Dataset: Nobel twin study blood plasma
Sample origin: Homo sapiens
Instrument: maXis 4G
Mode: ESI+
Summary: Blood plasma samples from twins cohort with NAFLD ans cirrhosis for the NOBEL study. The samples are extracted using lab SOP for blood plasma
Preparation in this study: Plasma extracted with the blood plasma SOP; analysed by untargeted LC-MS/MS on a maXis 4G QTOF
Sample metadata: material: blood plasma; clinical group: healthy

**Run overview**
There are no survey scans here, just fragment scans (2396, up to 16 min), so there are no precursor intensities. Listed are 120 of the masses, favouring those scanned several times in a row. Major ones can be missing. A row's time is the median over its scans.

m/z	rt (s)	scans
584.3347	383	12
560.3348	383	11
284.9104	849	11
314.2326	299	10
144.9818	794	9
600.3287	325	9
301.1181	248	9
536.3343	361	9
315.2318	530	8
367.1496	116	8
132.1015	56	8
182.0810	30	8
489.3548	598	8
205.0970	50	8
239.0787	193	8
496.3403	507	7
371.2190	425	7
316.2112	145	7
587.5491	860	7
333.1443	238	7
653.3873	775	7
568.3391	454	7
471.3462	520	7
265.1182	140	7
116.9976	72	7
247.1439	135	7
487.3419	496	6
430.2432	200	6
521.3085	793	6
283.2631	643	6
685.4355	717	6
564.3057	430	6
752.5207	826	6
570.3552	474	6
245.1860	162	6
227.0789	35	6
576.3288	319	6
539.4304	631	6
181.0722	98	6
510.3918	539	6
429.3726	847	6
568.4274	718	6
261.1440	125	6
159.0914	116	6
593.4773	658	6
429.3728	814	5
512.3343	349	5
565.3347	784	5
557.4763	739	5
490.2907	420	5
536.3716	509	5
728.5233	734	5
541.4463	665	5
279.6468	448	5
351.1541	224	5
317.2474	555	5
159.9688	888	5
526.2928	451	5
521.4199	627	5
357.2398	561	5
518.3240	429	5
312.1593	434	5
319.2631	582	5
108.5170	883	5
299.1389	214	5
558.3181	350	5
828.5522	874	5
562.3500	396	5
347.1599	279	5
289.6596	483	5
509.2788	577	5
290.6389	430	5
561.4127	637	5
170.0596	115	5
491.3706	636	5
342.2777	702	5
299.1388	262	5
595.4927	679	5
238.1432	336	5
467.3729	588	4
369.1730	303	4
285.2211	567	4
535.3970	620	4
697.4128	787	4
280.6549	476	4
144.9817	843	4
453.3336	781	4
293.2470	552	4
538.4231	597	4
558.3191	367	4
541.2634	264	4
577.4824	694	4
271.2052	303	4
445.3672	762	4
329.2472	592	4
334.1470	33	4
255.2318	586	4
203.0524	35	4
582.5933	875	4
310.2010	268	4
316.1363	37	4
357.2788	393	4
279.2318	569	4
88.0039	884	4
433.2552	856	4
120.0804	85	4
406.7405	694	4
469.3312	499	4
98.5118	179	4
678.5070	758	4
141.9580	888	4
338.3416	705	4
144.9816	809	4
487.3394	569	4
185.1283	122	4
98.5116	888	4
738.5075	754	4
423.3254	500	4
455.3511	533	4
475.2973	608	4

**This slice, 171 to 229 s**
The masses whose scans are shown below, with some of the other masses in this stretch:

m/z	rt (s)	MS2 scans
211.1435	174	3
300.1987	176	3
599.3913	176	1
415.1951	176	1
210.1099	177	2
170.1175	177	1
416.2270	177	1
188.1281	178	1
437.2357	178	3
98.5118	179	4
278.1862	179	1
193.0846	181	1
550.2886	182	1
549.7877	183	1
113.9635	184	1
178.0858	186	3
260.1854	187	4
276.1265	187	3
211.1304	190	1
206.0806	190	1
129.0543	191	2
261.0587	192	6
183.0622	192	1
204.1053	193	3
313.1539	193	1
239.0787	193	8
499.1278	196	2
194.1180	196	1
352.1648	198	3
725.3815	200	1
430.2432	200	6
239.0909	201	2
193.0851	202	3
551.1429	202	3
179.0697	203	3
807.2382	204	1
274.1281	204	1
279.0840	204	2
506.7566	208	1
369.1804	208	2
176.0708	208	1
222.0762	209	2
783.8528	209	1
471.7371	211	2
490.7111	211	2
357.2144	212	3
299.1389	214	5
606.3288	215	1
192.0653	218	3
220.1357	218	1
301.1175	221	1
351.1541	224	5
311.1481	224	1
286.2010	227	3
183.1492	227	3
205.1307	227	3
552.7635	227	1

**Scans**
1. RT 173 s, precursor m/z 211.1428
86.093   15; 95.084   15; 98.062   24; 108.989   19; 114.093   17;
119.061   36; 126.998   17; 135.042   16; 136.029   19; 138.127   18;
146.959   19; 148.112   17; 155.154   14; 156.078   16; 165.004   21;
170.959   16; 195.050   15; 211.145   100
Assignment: Small ions: 155.154 C9H19N2+, 148.112 C10H14N+, 138.127 C9H16N+.

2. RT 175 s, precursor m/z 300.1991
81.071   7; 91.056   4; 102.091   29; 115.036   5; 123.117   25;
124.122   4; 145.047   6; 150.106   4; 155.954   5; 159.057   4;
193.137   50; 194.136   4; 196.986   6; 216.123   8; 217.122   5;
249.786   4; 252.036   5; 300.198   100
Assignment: Small ions: 123.117 C9H15+, 102.091 C5H12NO+.

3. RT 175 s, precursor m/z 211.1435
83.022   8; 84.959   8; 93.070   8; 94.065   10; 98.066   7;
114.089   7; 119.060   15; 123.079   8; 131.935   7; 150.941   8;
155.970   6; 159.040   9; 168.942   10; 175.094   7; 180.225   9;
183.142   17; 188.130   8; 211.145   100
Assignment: Ion formula C11H19N2O2+; adduct and structure open. This scan alone may not settle the call.

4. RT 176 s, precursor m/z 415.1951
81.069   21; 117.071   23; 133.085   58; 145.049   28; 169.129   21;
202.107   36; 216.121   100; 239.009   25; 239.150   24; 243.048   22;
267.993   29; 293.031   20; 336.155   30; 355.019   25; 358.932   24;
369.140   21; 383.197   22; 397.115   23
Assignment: Small ions: 145.049 C6H9O4+, 133.085 C6H13O3+.

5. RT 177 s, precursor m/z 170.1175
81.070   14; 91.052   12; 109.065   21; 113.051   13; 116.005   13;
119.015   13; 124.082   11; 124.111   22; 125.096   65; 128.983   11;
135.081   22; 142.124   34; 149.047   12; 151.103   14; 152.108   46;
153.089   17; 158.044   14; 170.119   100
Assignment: Precursor loses H2O to 152.108, CH3NO to 125.096, CH2O2 to 124.111. Small ions: 125.096 C8H13O+, 124.111 C8H14N+, 109.065 C7H9O+, 81.070 C6H9+.

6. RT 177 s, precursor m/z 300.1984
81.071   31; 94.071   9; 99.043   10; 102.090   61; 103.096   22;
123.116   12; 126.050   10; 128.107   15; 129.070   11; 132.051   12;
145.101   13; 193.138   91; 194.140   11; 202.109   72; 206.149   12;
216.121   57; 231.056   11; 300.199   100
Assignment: Small ions: 123.116 C9H15+.

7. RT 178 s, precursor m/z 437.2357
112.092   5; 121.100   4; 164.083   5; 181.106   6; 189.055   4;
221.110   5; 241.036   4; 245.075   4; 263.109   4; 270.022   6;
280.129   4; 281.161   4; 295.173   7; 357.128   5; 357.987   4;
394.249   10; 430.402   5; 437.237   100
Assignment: Tentative composition C18H38NaO10+. This ion alone may not settle the call.

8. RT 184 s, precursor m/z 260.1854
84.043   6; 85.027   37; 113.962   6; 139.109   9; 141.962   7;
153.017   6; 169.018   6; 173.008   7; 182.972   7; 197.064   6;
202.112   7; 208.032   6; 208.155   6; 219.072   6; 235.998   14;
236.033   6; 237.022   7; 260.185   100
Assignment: Tentative composition C13H26NO4+.

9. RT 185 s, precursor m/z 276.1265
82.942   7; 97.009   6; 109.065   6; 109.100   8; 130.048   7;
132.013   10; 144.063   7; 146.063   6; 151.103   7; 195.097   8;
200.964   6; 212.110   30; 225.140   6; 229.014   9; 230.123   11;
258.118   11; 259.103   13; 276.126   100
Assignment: Tentative composition C12H22NO4S+. This scan alone may not settle the call.

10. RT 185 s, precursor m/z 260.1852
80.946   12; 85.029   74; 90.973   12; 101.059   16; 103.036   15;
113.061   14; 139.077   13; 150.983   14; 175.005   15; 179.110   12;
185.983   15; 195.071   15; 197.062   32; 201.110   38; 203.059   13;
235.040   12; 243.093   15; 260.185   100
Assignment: Tentative composition C13H26NO4+.

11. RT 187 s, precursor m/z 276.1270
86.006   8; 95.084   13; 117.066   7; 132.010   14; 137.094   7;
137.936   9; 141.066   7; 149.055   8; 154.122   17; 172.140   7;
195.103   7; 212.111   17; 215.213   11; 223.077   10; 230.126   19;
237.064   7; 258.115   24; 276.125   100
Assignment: Tentative composition C12H22NO4S+. This scan alone may not settle the call.

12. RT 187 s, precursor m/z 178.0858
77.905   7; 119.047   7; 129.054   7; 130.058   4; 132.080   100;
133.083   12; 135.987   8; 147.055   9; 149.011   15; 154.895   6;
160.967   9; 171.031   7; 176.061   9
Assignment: Ion C10H12NO2+, likely [M+H]+ of C10H11NO2; structure open.
Peak assignments:
132.080: C9H10N+ (CH2O2 lost)

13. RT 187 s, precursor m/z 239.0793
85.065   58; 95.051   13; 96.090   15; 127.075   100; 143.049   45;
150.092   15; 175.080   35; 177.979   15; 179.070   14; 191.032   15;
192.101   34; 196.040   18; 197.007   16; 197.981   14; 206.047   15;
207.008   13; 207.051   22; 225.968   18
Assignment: Small ions: 127.075 C7H11O2+, 85.065 C5H9O+.

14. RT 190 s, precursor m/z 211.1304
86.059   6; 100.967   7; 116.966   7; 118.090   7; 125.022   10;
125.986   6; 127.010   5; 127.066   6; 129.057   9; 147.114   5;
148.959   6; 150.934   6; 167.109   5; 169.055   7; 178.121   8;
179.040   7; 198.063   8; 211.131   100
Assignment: Precursor loses CH2O2 + H2O to 147.114.

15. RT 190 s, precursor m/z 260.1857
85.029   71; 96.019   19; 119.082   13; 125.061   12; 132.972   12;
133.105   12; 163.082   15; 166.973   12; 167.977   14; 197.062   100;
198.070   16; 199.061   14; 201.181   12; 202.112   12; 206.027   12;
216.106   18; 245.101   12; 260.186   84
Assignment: Tentative composition C13H26NO4+. Much of the strong signal is not assigned to this ion.

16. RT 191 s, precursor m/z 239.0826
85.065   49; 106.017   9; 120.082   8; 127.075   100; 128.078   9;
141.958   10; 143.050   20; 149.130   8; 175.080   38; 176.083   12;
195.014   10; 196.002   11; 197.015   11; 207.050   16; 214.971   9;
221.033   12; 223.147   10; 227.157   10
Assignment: Small ions: 127.075 C7H11O2+.

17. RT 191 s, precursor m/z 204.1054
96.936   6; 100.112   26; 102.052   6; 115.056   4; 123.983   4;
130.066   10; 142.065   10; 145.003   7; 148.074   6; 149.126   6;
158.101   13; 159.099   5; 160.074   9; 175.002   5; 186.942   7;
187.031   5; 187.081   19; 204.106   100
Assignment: Precursor loses CH2O2 to 158.101. Small ions: 100.112 C6H14N+.

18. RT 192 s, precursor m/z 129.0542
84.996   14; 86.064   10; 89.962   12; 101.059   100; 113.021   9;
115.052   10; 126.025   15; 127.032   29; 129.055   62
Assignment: Ion C6H9O3+, likely [M+H]+ of C6H8O3; structure open.
Peak assignments:
101.059: C5H9O2+ (CO lost)
129.055: C6H9O3+ (precursor)

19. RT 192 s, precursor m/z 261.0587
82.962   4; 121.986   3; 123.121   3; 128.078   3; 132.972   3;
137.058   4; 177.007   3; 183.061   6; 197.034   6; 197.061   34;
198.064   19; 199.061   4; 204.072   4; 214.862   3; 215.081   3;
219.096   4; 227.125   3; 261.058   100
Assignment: No confident match or formula.

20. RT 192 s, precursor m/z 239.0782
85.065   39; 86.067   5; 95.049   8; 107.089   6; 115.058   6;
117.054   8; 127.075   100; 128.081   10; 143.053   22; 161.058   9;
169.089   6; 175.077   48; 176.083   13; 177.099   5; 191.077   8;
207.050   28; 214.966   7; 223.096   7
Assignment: Small ions: 128.081 C5H10N3O+, 127.075 C7H11O2+, 117.054 C5H9O3+, 95.049 C6H7O+, 85.065 C5H9O+.

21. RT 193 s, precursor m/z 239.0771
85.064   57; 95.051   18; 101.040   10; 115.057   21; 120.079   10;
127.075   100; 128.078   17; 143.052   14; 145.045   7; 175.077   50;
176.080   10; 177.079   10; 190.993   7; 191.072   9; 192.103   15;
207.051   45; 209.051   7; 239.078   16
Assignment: Precursor loses CH4O to 207.051. Small ions: 85.064 C5H9O+.

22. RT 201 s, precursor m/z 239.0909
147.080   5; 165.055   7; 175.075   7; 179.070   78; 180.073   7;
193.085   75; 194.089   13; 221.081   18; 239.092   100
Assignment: Ion formula C12H15O5+; adduct and structure open.
Peak assignments:
147.080: C10H11O+ (C2H4O4 lost)
175.075: C11H11O2+ (CH2O2 + H2O lost)
179.070: C10H11O3+ (C2H4O2 lost)
193.085: C11H13O3+ (CH2O2 lost)
221.081: C12H13O4+ (H2O lost)
239.092: C12H15O5+ (precursor)

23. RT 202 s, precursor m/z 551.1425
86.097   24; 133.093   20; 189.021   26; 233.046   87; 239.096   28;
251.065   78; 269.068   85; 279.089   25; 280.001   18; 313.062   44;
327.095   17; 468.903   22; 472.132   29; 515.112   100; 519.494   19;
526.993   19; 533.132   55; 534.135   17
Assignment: Precursor loses H2O to 533.132. Small ions: 86.097 C5H12N+.

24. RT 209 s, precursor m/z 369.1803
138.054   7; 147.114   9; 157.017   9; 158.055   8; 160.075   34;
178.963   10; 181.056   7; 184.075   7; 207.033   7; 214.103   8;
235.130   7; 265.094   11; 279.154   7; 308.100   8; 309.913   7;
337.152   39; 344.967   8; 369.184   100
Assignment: Precursor loses CH4O to 337.152. Small ions: 138.054 C7H8NO2+.

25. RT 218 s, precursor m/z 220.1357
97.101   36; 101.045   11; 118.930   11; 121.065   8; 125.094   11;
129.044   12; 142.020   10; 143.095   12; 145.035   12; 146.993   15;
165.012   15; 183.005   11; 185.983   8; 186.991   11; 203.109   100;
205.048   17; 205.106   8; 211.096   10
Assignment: Ion C10H22NO2S+, likely [M+H]+ of C10H21NO2S; structure open. This scan alone may not settle the call.
Peak assignments:
97.101: C7H13+
121.065: C8H9O+
203.109: C10H19O2S+ (NH3 lost)

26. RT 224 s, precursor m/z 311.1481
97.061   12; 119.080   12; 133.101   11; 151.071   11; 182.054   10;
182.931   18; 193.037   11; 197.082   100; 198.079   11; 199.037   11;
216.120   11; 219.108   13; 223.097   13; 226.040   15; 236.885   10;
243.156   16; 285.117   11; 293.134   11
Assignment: Tentative composition C16H23O6+. This scan alone may not settle the call. Much of the strong signal is not assigned to this ion.

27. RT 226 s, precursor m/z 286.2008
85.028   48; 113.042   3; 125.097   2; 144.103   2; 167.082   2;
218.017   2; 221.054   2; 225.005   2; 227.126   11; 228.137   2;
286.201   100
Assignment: CAR 8:1, C15H27NO4, [M+H]+; acylcarnitine by its class-specific fragments.
Peak assignments:
85.028: C4H5O2+
286.201: C15H28NO4+ (precursor)

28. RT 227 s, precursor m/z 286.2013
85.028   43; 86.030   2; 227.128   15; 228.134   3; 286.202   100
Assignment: C15H27NO4, seen as [M+H]+: CAR 8:1. Double-bond position and branching are not determined.
Peak assignments:
85.028: C4H5O2+
227.128: C12H19O4+ (C3H9N lost)
286.202: C15H28NO4+ (precursor)

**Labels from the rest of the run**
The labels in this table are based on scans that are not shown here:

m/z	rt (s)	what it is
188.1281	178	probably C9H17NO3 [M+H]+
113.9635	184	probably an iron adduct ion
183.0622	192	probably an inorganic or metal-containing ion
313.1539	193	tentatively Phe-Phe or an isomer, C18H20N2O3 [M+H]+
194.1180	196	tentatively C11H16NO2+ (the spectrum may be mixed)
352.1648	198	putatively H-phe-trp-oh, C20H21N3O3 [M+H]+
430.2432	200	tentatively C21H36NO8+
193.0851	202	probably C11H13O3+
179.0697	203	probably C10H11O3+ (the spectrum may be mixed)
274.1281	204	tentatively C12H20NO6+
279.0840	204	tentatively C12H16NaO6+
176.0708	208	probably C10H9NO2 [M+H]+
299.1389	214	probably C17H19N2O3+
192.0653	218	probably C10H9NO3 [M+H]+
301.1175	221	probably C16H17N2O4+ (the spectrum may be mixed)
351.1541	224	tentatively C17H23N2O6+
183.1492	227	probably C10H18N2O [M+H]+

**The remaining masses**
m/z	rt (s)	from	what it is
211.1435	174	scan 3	probably C11H19N2O2+
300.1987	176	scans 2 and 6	unlabelled
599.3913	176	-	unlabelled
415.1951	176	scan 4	unlabelled
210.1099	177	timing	probably [M+Na]+ of the molecule that gives 188.1281 (C9H17NO3)
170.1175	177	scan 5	unlabelled
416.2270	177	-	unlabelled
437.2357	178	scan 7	tentatively C18H38NaO10+
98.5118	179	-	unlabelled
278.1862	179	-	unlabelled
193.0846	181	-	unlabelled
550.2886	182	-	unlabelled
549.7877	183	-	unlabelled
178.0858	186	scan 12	probably C10H11NO2 [M+H]+
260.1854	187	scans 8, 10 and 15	tentatively C13H26NO4+
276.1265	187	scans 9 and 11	tentatively C12H22NO4S+
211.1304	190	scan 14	unlabelled
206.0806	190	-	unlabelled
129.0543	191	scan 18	probably C6H8O3 [M+H]+
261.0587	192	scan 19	unlabelled
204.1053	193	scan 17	unlabelled
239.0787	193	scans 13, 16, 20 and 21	unlabelled
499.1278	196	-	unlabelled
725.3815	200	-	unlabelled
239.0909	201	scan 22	C12H15O5+
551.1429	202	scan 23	unlabelled
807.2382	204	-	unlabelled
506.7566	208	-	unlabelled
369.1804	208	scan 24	unlabelled
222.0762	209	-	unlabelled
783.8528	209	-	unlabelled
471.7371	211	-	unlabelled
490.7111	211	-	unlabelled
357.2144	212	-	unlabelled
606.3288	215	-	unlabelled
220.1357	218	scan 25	probably C10H21NO2S [M+H]+
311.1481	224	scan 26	tentatively C16H23O6+ (the spectrum may be mixed)
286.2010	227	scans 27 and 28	CAR 8:1, C15H27NO4 [M+H]+
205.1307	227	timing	probably [M+Na]+ of the molecule that gives 183.1492 (C10H18N2O)
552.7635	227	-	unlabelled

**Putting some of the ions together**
- At 178 s, 2 masses probably come from one molecule, C9H17NO3: 188.1281 [M+H]+ and 210.1099 [M+Na]+.
- At 227 s, 2 masses probably come from one molecule, C10H18N2O: 183.1492 [M+H]+ and 205.1307 [M+Na]+.